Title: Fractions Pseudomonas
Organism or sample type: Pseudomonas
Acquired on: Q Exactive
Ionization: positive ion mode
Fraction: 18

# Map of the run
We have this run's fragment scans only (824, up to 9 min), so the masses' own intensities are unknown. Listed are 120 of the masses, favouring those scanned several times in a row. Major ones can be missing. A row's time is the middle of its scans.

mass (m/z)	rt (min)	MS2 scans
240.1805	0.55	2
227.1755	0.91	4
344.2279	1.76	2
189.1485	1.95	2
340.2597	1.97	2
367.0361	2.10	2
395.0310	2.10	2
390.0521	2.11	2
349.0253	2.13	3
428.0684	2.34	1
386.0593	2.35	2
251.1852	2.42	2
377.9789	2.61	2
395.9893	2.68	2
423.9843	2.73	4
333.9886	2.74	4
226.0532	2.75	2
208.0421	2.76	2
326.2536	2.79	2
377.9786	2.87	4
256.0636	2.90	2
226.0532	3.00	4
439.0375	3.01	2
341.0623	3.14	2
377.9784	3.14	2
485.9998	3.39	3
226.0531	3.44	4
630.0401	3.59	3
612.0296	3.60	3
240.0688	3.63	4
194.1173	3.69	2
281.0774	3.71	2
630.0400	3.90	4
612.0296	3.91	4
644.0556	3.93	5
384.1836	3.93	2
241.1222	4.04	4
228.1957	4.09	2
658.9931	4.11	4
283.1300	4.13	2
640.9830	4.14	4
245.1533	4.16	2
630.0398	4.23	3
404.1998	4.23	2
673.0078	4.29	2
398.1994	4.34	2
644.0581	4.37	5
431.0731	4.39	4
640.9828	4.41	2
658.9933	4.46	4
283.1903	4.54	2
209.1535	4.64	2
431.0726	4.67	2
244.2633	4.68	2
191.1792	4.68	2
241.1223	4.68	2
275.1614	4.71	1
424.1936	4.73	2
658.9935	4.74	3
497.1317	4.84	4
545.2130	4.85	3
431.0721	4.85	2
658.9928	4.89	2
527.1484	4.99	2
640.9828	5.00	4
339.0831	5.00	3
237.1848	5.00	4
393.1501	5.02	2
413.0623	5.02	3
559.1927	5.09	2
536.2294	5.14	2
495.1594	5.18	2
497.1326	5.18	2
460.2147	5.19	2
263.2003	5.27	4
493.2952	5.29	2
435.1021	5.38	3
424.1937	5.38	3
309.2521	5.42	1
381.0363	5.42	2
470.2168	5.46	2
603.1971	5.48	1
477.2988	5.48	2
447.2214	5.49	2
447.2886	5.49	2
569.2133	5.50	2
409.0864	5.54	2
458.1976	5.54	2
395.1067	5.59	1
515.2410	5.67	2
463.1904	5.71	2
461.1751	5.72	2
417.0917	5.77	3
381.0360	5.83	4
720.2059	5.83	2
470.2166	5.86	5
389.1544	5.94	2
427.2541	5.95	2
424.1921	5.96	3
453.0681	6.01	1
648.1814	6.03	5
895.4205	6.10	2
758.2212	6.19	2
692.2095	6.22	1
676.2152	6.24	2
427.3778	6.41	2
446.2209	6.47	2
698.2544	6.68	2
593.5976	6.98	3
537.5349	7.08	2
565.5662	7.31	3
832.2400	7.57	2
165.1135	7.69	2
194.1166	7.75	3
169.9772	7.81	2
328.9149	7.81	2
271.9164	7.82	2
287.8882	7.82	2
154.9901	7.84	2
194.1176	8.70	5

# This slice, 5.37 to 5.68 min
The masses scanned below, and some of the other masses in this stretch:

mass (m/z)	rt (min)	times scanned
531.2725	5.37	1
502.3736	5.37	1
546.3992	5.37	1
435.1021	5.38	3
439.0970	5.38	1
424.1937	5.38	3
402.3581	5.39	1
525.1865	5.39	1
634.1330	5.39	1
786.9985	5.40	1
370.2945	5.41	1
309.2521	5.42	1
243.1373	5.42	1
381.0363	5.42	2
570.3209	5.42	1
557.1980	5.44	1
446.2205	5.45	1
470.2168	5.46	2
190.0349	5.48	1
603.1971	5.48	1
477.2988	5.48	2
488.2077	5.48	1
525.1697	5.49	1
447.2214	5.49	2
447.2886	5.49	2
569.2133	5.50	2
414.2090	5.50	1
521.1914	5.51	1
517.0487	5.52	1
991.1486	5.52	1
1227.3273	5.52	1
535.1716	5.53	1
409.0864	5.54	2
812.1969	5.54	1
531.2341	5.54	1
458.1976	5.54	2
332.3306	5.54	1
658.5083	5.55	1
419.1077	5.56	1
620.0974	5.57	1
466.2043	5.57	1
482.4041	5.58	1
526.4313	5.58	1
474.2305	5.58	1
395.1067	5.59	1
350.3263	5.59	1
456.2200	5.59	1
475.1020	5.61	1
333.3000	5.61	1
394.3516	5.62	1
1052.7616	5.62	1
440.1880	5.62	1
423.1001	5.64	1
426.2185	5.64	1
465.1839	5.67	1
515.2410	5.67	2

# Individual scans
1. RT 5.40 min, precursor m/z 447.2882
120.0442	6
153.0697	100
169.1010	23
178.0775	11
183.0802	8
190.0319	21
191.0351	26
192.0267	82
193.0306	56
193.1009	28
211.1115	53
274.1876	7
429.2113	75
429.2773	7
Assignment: Small ions: 169.1010 C13H13+. Formula: undetermined. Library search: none.

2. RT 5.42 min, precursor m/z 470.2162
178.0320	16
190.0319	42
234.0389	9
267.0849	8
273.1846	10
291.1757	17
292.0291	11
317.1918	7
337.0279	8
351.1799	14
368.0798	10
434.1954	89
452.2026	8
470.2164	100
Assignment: Neutral losses: 2 H2O to 434.1954. Ranked ion formulas (unconfirmed): C24H33NNaO7+, score 0.13. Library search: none.

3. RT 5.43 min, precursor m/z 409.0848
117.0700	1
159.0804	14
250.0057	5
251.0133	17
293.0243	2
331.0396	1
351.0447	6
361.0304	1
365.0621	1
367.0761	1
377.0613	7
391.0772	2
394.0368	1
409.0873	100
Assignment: Ranked ion formulas (unconfirmed): C23H19Cl2N2O+, score 0.20. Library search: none.

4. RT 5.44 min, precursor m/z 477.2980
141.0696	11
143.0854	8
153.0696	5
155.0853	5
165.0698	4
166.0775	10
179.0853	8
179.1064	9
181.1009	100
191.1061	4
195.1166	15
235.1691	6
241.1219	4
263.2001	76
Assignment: Small ions: 143.0854 C11H11+, 141.0696 C11H9+. Ranked ion formulas (unconfirmed): C31H41O4+, score 0.24. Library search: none.

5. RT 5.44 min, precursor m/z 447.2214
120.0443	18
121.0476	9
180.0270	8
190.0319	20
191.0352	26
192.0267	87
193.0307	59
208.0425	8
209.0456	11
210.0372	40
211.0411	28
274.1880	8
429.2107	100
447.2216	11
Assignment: Neutral losses: H2O to 429.2107. Ranked ion formulas (unconfirmed): C20H32N4NaO6+, score 0.19. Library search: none.

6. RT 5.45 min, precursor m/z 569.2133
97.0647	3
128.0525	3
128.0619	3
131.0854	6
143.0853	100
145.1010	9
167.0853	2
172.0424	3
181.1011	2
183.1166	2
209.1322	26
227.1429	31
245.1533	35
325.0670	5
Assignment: Small ions: 145.1010 C11H13+, 143.0853 C11H11+, 131.0854 C10H11+. Formula: undetermined. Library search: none.

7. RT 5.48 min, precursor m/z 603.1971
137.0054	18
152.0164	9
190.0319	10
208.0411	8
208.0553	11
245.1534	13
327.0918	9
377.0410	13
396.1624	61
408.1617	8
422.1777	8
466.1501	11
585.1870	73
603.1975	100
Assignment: Neutral losses: H2O to 585.1870. Ranked ion formulas (unconfirmed): C24H35N4O12S+, score 0.13. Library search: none.

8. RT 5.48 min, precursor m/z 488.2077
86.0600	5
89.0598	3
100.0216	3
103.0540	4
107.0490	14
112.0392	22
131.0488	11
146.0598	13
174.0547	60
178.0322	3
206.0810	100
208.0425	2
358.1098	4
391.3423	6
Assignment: Small ions: 112.0392 C5H6NO2+, 107.0490 C7H7O+, 86.0600 C4H8NO+. Formula: undetermined. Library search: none.

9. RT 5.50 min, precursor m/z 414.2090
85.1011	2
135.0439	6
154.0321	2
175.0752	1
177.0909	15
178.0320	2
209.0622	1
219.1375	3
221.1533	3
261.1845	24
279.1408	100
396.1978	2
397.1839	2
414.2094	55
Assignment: The ion is C24H32NO3S+. Confidence 0.96.
Peaks:
- 414.2094 precursor
- 279.1408 C16H23O2S+ (C8H9NO lost)
- 261.1845 C17H25O2+ (C7H7NOS lost)
- 177.0909 C11H13O2+
- 135.0439 C8H7O2+

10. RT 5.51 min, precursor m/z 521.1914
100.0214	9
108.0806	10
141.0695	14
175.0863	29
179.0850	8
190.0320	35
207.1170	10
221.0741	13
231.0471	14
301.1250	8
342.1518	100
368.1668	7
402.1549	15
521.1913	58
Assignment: Small ions: 141.0695 C11H9+, 108.0806 C7H10N+. Formula: undetermined. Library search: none.

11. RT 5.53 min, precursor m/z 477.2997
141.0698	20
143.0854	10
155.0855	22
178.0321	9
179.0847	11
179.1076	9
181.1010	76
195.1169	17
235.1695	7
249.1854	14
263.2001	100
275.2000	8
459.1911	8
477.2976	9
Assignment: Ion formula probably C31H41O4+. Another ion of the same compound would help confirm this. Confidence 0.63.
Peaks:
- 477.2976 precursor
- 275.2000 C18H27O2+
- 263.2001 C17H27O2+
- 249.1854 C16H25O2+
- 235.1695 C15H23O2+
- 195.1169 C15H15+
- 181.1010 C14H13+
- 179.0847 C14H11+
- 155.0855 C12H11+
- 143.0854 C11H11+
- 141.0698 C11H9+

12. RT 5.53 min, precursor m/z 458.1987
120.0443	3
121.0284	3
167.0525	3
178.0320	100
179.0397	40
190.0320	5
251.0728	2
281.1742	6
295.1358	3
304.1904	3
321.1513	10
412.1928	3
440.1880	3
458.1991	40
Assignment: Ranked ion formulas (unconfirmed): C25H32NO5S+, score 0.82. If C25H32NO5S+: fragment formulas: 321.1513 C18H25O3S+, 281.1742 C16H25O4+, 190.0320 C10H8NOS+, 178.0320 C9H8NOS+. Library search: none.

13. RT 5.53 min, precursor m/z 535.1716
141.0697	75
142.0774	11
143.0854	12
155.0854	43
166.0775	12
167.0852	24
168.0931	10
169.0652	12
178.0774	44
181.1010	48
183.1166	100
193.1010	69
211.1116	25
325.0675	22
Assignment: Small ions: 155.0854 C12H11+, 143.0854 C11H11+, 141.0697 C11H9+. Formula: undetermined. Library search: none.

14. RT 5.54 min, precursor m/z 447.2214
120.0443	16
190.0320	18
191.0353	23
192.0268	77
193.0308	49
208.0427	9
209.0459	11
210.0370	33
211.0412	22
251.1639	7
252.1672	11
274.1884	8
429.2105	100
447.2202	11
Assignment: Neutral losses: H2O to 429.2105. Ranked ion formulas (unconfirmed): C20H32N4NaO6+, score 0.11. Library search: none.

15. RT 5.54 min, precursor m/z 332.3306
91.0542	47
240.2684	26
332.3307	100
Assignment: Benzyl-dimethyl-tetradecylammonium, CCCCCCCCCCCCCC[N+](C)(C)Cc1ccccc1 or a close isomer (C23H42N, [M]+). Confidence 0.97. Likely class: Benzene and substituted derivatives.
Peaks:
- 332.3307 precursor
- 240.2684 C16H34N+ (C7H8 lost)
- 91.0542 C7H7+

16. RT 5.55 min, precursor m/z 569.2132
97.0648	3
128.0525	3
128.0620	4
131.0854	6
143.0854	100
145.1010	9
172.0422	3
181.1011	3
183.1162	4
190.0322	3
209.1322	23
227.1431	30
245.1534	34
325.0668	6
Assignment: Small ions: 145.1010 C11H13+, 143.0854 C11H11+, 131.0854 C10H11+. Ranked ion formulas (unconfirmed): C29H33N2O10+, score 0.11. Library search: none.

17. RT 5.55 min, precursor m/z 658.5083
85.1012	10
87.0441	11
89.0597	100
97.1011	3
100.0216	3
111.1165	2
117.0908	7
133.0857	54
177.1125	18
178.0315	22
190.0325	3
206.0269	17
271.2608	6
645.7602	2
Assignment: [M+NH4]+ of C33H68O11; a weak lead is C13-Alcohol-10-ethoxylate, CCCCCCCCCCCCCOCCOCCOCCOCCOCCOCCOCCOCCOCCOCCO or something close to it. Confidence 0.52. Likely class: Organooxygen compounds.
Possible structures for C33H68O11 [M+NH4]+ (probability):
- C13-Alcohol-10-ethoxylate, CCCCCCCCCCCCCOCCOCCOCCOCCOCCOCCOCCOCCOCCOCCO (41%)
- CC(C)CCCCCCCCCCOCCOCCOCCOCCOCCOCCOCCOCCOCCOCCO (5%)
- not listed (54%)
Peaks:
- 177.1125 C8H17O4+
- 133.0857 C6H13O3+
- 117.0908 C6H13O2+
- 89.0597 C4H9O2+
- 87.0441 C4H7O2+
- 85.1012 C6H13+

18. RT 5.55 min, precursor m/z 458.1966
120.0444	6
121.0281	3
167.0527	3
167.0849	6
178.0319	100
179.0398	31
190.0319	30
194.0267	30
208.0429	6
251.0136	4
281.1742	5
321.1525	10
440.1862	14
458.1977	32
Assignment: Neutral losses: H2O to 440.1862. Ranked ion formulas (unconfirmed): C20H32N3O7S+, score 0.22. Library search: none.

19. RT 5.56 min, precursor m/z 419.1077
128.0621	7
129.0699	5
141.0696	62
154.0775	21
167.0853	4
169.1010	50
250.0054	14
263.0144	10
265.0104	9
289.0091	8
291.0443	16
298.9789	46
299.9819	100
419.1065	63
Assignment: Small ions: 169.1010 C13H13+, 141.0696 C11H9+, 129.0699 C10H9+. Formula: undetermined. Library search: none.

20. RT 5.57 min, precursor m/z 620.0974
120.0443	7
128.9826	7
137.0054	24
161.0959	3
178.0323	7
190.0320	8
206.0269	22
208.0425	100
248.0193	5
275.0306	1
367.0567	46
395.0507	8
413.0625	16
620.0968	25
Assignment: Ion formula probably C30H26N3O6S3+. Confidence 0.55.
Peaks:
- 620.0968 precursor
- 208.0425 C10H10NO2S+
- 206.0269 C10H8NO2S+
- 190.0320 C10H8NOS+
- 178.0323 C9H8NOS+
- 137.0054 C7H5OS+
- 120.0443 C7H6NO+

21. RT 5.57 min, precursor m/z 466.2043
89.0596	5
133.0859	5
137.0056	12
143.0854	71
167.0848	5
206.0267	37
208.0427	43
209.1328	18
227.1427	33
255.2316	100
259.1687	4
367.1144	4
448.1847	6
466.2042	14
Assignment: Ion formula probably C25H33NNaO4S+. Another ion of the same compound would help confirm this. Confidence 0.55.
Peaks:
- 466.2042 precursor
- 259.1687 C17H23O2+
- 227.1427 C16H19O+
- 208.0427 C10H10NO2S+
- 206.0267 C10H8NO2S+
- 167.0848 C13H11+
- 143.0854 C11H11+
- 137.0056 C7H5OS+

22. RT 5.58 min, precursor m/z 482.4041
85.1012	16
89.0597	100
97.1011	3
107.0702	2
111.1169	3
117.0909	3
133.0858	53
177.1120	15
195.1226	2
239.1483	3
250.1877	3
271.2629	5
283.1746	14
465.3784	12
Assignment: C25H56NO7+; most likely C25H52O7 as [M+NH4]+. No structure assigned. Confidence 0.99. Likely class: Organooxygen compounds.
Peaks:
- 465.3784 C25H53O7+ (NH3 lost)
- 283.1746 C12H27O7+ (C13H29N lost)
- 85.1012 C6H13+

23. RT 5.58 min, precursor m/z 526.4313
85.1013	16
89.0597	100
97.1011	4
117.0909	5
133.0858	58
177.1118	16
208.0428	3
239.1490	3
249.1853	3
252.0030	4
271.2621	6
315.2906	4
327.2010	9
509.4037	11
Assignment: C27H60NO8+; most likely C27H56O8 as [M+NH4]+. No structure assigned. Confidence 0.96. Likely class: Organooxygen compounds.
Possible structures for C27H56O8 [M+NH4]+ (probability):
- CCCCCCCCCCCCCOCCOCCOCCOCCOCCOCCOCCO (19%)
- CCCCCCCCCCCC(C)OCCOCCOCCOCCOCCOCCOCCO (in silico) (10%)
- not listed (71%)
Peaks:
- 509.4037 C27H57O8+ (NH3 lost)
- 327.2010 C14H31O8+ (C13H29N lost)
- 271.2621 C17H35O2+
- 117.0909 C6H13O2+
- 97.1011 C7H13+
- 85.1013 C6H13+

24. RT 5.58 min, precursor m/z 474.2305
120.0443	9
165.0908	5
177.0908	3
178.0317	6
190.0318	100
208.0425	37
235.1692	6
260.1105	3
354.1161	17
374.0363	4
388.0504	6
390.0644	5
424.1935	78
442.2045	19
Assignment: Ion formula probably C26H36NO5S+. Another ion of the same compound would help confirm this. Confidence 0.76.
Peaks:
- 442.2045 C25H32NO4S+ (CH4O lost)
- 424.1935 C25H30NO3S+
- 235.1692 C15H23O2+
- 208.0425 C10H10NO2S+
- 190.0318 C10H8NOS+
- 178.0317 C9H8NOS+
- 165.0908 C10H13O2+
- 120.0443 C7H6NO+

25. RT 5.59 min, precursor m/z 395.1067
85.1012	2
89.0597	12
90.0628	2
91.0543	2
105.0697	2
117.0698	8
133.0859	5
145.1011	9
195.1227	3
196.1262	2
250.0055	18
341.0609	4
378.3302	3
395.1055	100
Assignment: Small ions: 145.1011 C11H13+, 133.0859 C6H13O3+, 117.0698 C9H9+, 105.0697 C8H9+, 91.0543 C7H7+, 89.0597 C4H9O2+, 85.1012 C6H13+. Formula: undetermined. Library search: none.

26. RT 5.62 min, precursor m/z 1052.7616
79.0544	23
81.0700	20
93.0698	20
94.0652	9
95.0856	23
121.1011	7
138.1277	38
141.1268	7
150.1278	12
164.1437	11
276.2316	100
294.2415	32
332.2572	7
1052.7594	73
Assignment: Small ions: 164.1437 C11H18N+, 150.1278 C10H16N+, 138.1277 C9H16N+, 121.1011 C9H13+, 95.0856 C7H11+, 94.0652 C6H8N+, 93.0698 C7H9+, 81.0700 C6H9+, 79.0544 C6H7+. Formula: undetermined. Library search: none.

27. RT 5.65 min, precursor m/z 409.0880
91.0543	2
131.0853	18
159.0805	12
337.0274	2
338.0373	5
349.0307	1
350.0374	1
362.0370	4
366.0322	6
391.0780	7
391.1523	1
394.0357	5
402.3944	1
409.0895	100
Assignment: Neutral losses: H2O to 391.0780. Ranked ion formulas (unconfirmed): C17H17N2O10+, score 0.79; C18H21N2O5S2+, score 0.18. The first would be C17H16N2O10 as [M+H]+. If C17H17N2O10+: peaks explained: 391.0780 C17H15N2O9+, 349.0307 C14H9N2O9+, 159.0805 C11H11O+, 131.0853 C10H11+, 91.0543 C7H7+. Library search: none.

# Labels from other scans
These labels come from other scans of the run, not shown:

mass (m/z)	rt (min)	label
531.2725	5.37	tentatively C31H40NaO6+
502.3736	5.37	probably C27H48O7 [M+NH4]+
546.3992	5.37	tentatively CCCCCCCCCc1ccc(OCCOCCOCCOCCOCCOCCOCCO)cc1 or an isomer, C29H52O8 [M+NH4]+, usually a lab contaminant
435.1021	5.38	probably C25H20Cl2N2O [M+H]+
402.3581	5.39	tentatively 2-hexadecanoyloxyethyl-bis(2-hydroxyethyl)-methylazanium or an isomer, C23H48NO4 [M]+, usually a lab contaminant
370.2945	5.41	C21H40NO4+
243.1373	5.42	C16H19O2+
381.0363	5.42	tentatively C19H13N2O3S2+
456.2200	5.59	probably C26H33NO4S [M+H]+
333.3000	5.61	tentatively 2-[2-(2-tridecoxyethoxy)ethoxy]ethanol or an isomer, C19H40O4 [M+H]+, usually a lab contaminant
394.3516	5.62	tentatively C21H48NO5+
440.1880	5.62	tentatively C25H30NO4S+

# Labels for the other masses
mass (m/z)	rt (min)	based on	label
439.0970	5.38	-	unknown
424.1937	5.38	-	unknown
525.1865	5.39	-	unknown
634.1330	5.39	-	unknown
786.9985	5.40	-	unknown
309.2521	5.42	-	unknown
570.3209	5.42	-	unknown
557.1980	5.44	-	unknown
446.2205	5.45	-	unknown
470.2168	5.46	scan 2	unknown
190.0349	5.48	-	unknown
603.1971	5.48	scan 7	unknown
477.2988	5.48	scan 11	tentatively C31H41O4+
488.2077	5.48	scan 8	unknown
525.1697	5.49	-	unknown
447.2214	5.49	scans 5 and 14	unknown
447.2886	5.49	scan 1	unknown
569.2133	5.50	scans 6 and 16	unknown
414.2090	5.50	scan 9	C24H32NO3S+
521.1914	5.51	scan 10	unknown
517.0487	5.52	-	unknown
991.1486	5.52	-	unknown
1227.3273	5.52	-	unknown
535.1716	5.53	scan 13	unknown
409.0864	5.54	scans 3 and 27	unknown
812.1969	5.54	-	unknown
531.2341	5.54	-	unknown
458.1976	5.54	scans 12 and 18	unknown
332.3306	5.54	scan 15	Benzyl-dimethyl-tetradecylammonium or an isomer, C23H42N [M]+, usually a lab contaminant
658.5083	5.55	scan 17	tentatively C13-Alcohol-10-ethoxylate or an isomer, C33H68O11 [M+NH4]+, usually a lab contaminant
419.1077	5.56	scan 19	unknown
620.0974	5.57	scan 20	tentatively C30H26N3O6S3+
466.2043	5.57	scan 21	tentatively C25H33NNaO4S+
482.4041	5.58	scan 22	probably C25H52O7 [M+NH4]+
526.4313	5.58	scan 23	probably C27H56O8 [M+NH4]+
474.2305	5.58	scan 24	tentatively C26H36NO5S+
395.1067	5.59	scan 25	unknown
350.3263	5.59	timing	probably [M+NH4]+ of the molecule that gives 333.3000 (tentatively 2-[2-(2-tridecoxyethoxy)ethoxy]ethanol or an isomer), usually a lab contaminant
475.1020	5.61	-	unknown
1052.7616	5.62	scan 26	unknown
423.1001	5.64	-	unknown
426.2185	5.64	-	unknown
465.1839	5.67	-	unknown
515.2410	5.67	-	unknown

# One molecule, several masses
- At 5.61 min, 2 masses probably come from one molecule, tentatively 2-[2-(2-tridecoxyethoxy)ethoxy]ethanol or an isomer (C19H40O4), usually a lab contaminant: 333.3000 [M+H]+ and 350.3263 [M+NH4]+.